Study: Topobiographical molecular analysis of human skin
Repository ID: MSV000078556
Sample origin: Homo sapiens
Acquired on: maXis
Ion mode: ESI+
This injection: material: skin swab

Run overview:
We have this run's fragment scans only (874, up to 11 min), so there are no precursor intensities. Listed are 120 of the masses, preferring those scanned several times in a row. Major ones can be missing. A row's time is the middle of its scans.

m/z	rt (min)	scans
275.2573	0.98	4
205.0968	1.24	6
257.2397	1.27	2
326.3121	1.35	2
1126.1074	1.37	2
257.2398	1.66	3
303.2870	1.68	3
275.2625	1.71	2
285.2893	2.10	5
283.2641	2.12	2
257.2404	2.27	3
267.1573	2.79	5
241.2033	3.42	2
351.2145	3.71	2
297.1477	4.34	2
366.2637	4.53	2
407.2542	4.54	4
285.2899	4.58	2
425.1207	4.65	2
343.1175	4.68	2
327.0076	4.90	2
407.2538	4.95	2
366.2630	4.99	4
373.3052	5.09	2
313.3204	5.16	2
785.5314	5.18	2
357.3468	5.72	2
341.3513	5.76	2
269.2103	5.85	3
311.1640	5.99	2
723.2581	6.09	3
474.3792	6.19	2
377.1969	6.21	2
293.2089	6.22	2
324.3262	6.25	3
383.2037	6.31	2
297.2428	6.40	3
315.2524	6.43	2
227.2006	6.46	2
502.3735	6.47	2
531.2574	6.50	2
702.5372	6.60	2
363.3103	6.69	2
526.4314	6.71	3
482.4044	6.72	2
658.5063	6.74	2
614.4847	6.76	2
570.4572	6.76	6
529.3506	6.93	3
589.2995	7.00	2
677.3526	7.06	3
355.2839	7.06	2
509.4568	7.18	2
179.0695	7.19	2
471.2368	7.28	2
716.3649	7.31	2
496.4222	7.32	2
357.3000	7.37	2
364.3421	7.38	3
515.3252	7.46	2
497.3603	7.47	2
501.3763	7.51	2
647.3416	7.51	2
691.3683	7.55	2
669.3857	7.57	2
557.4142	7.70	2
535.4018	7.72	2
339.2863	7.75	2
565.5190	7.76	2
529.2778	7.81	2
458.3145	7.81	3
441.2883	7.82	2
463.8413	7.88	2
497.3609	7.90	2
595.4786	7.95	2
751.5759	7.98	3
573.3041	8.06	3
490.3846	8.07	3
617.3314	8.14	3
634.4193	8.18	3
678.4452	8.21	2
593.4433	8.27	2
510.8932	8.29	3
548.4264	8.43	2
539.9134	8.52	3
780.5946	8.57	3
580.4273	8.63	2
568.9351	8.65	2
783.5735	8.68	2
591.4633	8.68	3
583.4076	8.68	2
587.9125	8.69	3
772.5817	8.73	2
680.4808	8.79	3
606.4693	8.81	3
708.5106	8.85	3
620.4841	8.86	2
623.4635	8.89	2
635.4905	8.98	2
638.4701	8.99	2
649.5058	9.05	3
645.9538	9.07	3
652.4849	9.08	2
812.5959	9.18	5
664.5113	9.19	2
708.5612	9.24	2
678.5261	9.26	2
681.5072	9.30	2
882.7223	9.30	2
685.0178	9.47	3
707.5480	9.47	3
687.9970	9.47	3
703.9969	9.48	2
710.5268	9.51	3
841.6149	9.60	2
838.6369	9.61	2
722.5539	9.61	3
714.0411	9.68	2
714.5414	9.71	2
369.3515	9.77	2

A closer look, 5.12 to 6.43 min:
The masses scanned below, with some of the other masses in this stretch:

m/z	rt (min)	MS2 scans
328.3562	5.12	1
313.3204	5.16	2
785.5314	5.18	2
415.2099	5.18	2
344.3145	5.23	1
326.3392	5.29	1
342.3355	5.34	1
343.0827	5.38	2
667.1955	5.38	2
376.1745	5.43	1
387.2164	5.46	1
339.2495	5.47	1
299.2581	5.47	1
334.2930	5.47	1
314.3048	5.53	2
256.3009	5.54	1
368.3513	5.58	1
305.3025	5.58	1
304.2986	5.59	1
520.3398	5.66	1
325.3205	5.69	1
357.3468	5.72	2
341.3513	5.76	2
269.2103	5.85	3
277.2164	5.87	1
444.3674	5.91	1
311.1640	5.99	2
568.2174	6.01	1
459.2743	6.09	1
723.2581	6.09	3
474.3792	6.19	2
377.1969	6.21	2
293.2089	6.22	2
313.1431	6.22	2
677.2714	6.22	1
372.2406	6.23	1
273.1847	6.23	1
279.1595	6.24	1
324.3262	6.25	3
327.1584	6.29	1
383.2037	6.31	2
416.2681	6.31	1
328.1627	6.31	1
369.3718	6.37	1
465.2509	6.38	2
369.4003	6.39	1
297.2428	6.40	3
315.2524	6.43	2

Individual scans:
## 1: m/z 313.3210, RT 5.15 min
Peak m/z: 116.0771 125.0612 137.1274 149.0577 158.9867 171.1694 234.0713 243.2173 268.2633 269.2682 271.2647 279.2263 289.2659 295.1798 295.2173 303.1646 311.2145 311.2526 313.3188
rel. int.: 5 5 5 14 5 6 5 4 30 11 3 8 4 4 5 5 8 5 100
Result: Best ion formula, uncertain: C19H41N2O+. A better scan would help confirm this.

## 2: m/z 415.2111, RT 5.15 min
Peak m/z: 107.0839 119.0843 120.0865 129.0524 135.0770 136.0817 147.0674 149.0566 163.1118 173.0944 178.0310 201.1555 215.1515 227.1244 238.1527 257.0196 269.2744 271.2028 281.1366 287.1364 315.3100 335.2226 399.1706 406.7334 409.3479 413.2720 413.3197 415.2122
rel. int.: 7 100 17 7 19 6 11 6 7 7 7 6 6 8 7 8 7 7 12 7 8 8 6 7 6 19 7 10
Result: Ion C24H31O6+, likely [M+H]+ of C24H30O6; structure open.
Peak assignments:
  415.2122: C24H31O6+ precursor
  281.1366: C15H21O5+
  271.2028: C19H27O+
  227.1244: C12H19O4+
  173.0944: C12H13O+
  163.1118: C11H15O+
  129.0524: C6H9O3+
  119.0843: C9H11+
  107.0839: C8H11+

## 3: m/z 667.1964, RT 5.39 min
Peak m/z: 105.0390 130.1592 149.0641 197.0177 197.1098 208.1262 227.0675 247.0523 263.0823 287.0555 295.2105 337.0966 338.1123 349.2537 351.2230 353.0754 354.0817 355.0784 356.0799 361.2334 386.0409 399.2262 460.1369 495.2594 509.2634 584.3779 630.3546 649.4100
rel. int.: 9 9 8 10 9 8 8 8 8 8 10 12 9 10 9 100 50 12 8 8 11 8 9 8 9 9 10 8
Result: Best ion formula, uncertain: C32H36NaO14+. A better scan would help confirm this.
Peak assignments:
  349.2537: C25H33O+
  287.0555: C15H11O6+
  197.0177: C10H6NaO3+

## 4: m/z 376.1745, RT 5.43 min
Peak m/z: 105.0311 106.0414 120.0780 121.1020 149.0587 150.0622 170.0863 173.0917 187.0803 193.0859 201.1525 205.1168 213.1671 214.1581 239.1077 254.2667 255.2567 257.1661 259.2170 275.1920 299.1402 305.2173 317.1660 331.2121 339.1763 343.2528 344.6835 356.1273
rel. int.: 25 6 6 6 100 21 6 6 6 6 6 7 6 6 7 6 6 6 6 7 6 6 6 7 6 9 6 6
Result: Ion formula C20H26NO6+; adduct and structure open.
Structure candidates for C20H22O6 [M+NH4]+, most likely first:
  14% Triethylene glycol dibenzoate, O=C(OCCOCCOCCOC(=O)c1ccccc1)c1ccccc1
  86% other
Peak assignments:
  239.1077: C16H15O2+
  214.1581: C15H20N+
  193.0859: C11H13O3+
  149.0587: C9H9O2+
  121.1020: C9H13+
  105.0311: C7H5O+

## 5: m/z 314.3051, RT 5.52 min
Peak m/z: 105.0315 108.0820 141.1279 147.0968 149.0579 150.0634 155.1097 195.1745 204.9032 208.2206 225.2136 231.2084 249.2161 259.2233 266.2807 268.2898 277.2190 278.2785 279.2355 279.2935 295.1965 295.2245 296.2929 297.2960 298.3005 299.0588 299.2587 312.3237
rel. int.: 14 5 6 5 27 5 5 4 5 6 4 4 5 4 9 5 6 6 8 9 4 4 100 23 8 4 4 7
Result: Ion C19H40NO2+, likely [M+H]+ of C19H39NO2; structure open.
Structure candidates for C19H39NO2 [M+H]+, most likely first:
  25% 2-(methylamino)octadec-4-ene-1,3-diol, CCCCCCCCCCCCCC=CC(O)C(CO)NC
  75% other
Peak assignments:
  296.2929: C19H38NO+ loss of H2O
  266.2807: C18H36N+ loss of CH4O2
  141.1279: C9H17O+
  108.0820: C7H10N+

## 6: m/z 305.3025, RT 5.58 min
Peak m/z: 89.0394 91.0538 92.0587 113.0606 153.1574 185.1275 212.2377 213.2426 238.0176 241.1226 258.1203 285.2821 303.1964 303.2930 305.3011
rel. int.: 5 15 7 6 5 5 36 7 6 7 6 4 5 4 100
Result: Best ion formula, uncertain: C21H38N+. The selected precursor is its M+1 isotope peak.

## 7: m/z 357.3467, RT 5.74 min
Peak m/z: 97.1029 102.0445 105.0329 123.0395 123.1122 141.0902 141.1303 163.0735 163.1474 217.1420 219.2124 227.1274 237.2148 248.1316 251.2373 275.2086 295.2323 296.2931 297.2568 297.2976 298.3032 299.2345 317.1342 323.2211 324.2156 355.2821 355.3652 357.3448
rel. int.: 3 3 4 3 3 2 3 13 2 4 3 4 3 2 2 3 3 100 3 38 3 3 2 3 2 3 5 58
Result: Tentatively 3-(hexadecanoylamino)-N,N-dimethylpropan-1-amine oxide, CCCCCCCCCCCCCCCC(=O)NCCC[N+](C)(C)[O-] or a related isomer (C21H44N2O2, [M+H]+). A better scan would help confirm this.
Peak assignments:
  357.3448: C21H45N2O2+ precursor
  296.2931: C19H38NO+ loss of C2H7NO

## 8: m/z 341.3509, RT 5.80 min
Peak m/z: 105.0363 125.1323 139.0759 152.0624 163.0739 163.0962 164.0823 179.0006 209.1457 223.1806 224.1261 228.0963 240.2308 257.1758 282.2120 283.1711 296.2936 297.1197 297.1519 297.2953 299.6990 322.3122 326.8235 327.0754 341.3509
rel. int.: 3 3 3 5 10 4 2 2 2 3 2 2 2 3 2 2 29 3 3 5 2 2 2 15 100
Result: Best ion formula, uncertain: C21H45N2O+. A better scan would help confirm this.

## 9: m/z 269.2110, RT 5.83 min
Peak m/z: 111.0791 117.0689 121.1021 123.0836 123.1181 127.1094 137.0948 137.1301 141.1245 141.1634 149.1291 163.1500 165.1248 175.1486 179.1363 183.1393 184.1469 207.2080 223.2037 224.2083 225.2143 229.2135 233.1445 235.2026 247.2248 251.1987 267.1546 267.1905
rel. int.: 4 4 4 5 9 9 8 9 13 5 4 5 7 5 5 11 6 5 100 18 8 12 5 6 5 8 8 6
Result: Best ion formula, uncertain: C16H29O3+.
Peak assignments:
  251.1987: C16H27O2+ loss of H2O
  223.2037: C15H27O+ loss of CH2O2
  207.2080: C15H27+ loss of CH2O3
  175.1486: C13H19+
  165.1248: C11H17O+
  141.1634: C10H21+
  137.1301: C10H17+
  137.0948: C9H13O+
  127.1094: C8H15O+
  121.1021: C9H13+
  117.0689: C9H9+
  111.0791: C7H11O+

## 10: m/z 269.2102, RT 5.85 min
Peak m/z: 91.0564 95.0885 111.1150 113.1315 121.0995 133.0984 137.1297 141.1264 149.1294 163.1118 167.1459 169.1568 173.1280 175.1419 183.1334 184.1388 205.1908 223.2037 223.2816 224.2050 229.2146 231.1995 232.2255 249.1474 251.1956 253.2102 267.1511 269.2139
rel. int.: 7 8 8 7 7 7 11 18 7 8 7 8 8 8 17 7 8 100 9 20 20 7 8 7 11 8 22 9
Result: Best ion formula, uncertain: C16H29O3+.
Peak assignments:
  223.2037: C15H27O+ loss of CH2O2
  169.1568: C11H21O+
  141.1264: C9H17O+
  121.0995: C9H13+
  113.1315: C8H17+
  111.1150: C8H15+

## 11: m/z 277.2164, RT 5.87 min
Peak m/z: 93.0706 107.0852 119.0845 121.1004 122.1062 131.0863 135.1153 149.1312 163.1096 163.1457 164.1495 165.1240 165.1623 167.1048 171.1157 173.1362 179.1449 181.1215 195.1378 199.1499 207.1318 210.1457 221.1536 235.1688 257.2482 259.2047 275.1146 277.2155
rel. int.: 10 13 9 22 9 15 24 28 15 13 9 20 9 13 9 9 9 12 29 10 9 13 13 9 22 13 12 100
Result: Ion formula C18H29O2+; adduct and structure open.
Peak assignments:
  277.2155: C18H29O2+ precursor
  259.2047: C18H27O+ loss of H2O
  235.1688: C15H23O2+ loss of C3H6
  221.1536: C14H21O2+ loss of C4H8
  195.1378: C12H19O2+ loss of C6H10
  181.1215: C11H17O2+ loss of C7H12
  167.1048: C10H15O2+
  165.1623: C12H21+
  163.1457: C12H19+
  163.1096: C11H15O+
  149.1312: C11H17+
  135.1153: C10H15+
  131.0863: C10H11+
  121.1004: C9H13+
  119.0845: C9H11+
  107.0852: C8H11+
  93.0706: C7H9+

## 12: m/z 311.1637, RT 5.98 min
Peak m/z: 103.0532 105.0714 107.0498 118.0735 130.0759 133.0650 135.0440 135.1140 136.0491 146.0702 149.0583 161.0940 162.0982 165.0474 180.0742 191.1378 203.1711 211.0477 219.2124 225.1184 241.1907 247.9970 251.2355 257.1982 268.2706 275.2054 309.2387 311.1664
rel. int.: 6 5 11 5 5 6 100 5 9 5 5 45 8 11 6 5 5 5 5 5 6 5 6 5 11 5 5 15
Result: [M+H]+ of C20H22O3; best candidate, uncertain: Avobenzone, COc1ccc(C(=O)CC(=O)c2ccc(C(C)(C)C)cc2)cc1. Likely class: Linear 1,3-diarylpropanoids.
Structure candidates for C20H22O3 [M+H]+, most likely first:
  57% Avobenzone, COc1ccc(C(=O)CC(=O)c2ccc(C(C)(C)C)cc2)cc1
  3% 1-(3-tert-butylphenyl)-3-(4-methoxyphenyl)propane-1,3-dione, COc1ccc(C(=O)CC(=O)c2cccc(C(C)(C)C)c2)cc1
  3% 1-(4-tert-butylphenyl)-3-(3-methoxyphenyl)propane-1,3-dione, COc1cccc(C(=O)CC(=O)c2ccc(C(C)(C)C)cc2)c1
  37% other
Peak assignments:
  161.0940: C11H13O+
  149.0583: C9H9O2+
  135.0440: C8H7O2+
  133.0650: C9H9O+
  107.0498: C7H7O+
  103.0532: C8H7+

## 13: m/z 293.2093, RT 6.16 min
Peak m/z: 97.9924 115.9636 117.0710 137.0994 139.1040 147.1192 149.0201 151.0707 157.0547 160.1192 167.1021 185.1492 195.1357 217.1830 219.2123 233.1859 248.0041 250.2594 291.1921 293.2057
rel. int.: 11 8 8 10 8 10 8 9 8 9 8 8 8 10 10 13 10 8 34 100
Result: Best ion formula, uncertain: C18H29O3+. A better scan would help confirm this.

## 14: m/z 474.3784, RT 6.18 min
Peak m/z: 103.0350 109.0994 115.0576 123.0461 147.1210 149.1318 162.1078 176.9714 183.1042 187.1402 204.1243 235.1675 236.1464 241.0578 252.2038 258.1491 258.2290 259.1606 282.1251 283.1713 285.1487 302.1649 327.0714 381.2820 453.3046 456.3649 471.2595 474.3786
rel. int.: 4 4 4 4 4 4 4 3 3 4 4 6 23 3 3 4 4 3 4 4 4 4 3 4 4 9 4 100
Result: Best ion formula, uncertain: C26H52NO6+.

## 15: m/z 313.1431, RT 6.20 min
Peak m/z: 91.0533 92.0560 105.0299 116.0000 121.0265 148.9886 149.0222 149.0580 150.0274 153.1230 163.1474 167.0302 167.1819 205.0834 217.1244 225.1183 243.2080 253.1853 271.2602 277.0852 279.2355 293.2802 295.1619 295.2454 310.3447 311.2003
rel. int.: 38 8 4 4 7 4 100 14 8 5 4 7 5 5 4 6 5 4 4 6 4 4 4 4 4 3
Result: Best ion formula, uncertain: C19H21O4+. A better scan would help confirm this.
Structure candidates for C19H20O4 [M+H]+, most likely first:
  18% Benzyl butyl phthalate, CCCCOC(=O)c1ccccc1C(=O)OCc1ccccc1
  9% 1-O-ethyl 2-O-(3-phenylpropyl) benzene-1,2-dicarboxylate, CCOC(=O)c1ccccc1C(=O)OCCCc1ccccc1
  3% 2-(1-phenylpentoxycarbonyl)benzoic acid, CCCCC(OC(=O)c1ccccc1C(=O)O)c1ccccc1
  70% other
Peak assignments:
  205.0834: C12H13O3+
  149.0580: C9H9O2+
  149.0222: C8H5O3+
  121.0265: C7H5O2+
  91.0533: C7H7+

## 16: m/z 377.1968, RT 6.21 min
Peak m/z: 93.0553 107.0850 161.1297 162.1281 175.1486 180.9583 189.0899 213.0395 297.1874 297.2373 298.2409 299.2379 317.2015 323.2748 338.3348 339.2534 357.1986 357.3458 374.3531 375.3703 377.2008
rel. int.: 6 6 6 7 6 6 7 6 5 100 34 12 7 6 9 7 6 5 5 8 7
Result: Ion C16H34NaO6S+, likely [M+Na]+ of C16H34O6S; structure open.
Structure candidates for C16H34O6S [M+Na]+, most likely first:
  46% 2-(2-dodecoxyethoxy)ethyl hydrogen sulfate, CCCCCCCCCCCCOCCOCCOS(=O)(=O)O
  54% other
Peak assignments:
  297.2373: C16H34NaO3+ loss of SO3
  297.1874: C15H30NaO2S+ loss of CH4O4
  213.0395: C6H13O6S+
  107.0850: C8H11+
  93.0553: C3H9O3+

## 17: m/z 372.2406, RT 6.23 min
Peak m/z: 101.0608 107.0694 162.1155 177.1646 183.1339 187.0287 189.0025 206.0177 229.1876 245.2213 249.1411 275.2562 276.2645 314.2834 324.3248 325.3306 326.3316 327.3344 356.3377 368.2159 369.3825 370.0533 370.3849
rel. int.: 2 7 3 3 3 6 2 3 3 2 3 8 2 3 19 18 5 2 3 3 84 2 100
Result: Elutes with scan 16, and together they fit one molecule, C16H34O6S, as [M+Na]+ there and [M+NH4]+ here. That would make the ion C16H38NO6S+.

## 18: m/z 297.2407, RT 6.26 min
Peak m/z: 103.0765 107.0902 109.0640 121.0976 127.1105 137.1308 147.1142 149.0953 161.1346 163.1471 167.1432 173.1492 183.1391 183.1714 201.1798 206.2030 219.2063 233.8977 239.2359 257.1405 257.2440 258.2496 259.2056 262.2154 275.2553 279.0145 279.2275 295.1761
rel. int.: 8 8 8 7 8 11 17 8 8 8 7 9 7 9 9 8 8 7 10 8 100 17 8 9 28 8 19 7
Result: Best ion formula, uncertain: C18H33O3+. A better scan would help confirm this.
Peak assignments:
  279.2275: C18H31O2+ loss of H2O
  239.2359: C16H31O+ loss of C2H2O2
  183.1714: C12H23O+
  167.1432: C11H19O+
  163.1471: C12H19+
  149.0953: C10H13O+
  147.1142: C11H15+
  137.1308: C10H17+
  127.1105: C8H15O+
  109.0640: C7H9O+
  103.0765: C5H11O2+

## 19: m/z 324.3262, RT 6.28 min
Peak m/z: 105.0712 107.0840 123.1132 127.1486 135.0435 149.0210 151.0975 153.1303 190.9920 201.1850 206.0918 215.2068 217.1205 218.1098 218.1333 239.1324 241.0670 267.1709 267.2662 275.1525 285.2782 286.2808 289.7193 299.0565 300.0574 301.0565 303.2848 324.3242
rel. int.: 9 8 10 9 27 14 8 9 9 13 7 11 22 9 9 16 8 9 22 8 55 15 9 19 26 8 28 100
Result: Best ion formula, uncertain: C21H42NO+. Possibly formed in the source. Some main peaks are unassigned, so the spectrum may be mixed.

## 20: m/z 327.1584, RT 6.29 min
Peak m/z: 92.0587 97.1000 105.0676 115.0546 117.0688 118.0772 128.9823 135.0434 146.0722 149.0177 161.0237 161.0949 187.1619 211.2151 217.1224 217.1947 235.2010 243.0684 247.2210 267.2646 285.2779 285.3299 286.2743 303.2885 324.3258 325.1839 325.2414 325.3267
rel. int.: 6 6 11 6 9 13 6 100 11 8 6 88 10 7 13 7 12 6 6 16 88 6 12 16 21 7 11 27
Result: Ion C20H23O4+, likely [M+H]+ of C20H22O4; structure open.
Peak assignments:
  217.1224: C14H17O2+
  161.0949: C11H13O+
  161.0237: C9H5O3+
  135.0434: C8H7O2+
  117.0688: C9H9+
  115.0546: C9H7+
  105.0676: C8H9+
  97.1000: C7H13+

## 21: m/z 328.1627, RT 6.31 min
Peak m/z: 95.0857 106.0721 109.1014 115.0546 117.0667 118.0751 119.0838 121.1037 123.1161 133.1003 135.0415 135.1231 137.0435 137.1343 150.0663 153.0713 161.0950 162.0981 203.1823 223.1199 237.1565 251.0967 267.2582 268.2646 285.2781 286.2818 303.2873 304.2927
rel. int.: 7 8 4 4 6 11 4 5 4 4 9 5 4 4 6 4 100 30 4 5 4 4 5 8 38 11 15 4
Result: Best ion formula, uncertain: C20H23O4+. The selected precursor is its M+1 isotope peak.

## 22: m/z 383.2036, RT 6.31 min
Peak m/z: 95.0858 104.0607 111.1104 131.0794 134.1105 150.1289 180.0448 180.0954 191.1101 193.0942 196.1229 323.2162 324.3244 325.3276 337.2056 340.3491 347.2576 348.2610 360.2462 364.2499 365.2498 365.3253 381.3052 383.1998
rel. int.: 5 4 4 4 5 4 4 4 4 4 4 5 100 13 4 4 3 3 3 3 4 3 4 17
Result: Best ion formula, uncertain: C18H32NaO7+. This ion alone may not settle the call. Some main peaks are unassigned, so the spectrum may be mixed.

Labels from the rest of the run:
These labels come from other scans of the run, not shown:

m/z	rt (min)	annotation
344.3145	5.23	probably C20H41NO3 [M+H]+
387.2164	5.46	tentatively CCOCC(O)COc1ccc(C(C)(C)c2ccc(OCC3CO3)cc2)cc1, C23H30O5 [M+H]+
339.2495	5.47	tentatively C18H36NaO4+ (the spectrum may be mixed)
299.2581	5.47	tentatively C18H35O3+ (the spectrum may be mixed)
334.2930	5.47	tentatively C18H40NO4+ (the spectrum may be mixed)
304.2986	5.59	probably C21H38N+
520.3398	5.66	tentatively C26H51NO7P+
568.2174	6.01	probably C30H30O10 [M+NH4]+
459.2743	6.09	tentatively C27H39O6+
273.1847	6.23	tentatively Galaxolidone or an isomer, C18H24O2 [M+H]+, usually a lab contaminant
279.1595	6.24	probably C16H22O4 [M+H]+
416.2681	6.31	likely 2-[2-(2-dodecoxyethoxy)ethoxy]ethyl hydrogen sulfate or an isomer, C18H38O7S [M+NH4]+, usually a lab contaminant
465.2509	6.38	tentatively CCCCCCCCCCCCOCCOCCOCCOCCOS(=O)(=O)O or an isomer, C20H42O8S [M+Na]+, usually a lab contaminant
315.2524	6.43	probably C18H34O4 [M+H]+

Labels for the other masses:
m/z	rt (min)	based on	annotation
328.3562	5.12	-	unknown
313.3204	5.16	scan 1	tentatively C19H41N2O+
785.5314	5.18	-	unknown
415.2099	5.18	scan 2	probably C24H30O6 [M+H]+
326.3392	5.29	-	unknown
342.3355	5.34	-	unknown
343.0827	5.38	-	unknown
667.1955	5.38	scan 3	tentatively C32H36NaO14+
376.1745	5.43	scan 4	C20H26NO6+
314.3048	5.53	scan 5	probably C19H39NO2 [M+H]+
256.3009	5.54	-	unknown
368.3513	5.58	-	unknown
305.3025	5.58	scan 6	perhaps an isotope peak of C21H38N+
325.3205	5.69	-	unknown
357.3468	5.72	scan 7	tentatively 3-(hexadecanoylamino)-N,N-dimethylpropan-1-amine oxide or an isomer, C21H44N2O2 [M+H]+, usually a lab contaminant
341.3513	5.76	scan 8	tentatively C21H45N2O+
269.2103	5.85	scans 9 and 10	tentatively C16H29O3+
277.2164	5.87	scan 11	C18H29O2+
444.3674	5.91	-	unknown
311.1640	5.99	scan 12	tentatively Avobenzone, C20H22O3 [M+H]+
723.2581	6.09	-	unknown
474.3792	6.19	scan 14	tentatively C26H52NO6+
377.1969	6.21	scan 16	probably C16H34O6S [M+Na]+
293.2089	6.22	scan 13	tentatively C18H29O3+
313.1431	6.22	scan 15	tentatively C19H21O4+
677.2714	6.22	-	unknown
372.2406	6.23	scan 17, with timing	probably [M+NH4]+ of the molecule that gives 377.1969 (C16H34O6S)
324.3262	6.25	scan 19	tentatively C21H42NO+ (the spectrum may be mixed)
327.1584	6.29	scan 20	probably C20H22O4 [M+H]+
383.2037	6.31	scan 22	tentatively C18H32NaO7+ (the spectrum may be mixed)
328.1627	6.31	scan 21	perhaps an isotope peak of C20H23O4+
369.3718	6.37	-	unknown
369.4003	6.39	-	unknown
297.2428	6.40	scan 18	tentatively C18H33O3+

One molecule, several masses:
- At 6.21 min, 2 masses probably come from one molecule, C16H34O6S: 377.1969 [M+Na]+ and 372.2406 [M+NH4]+.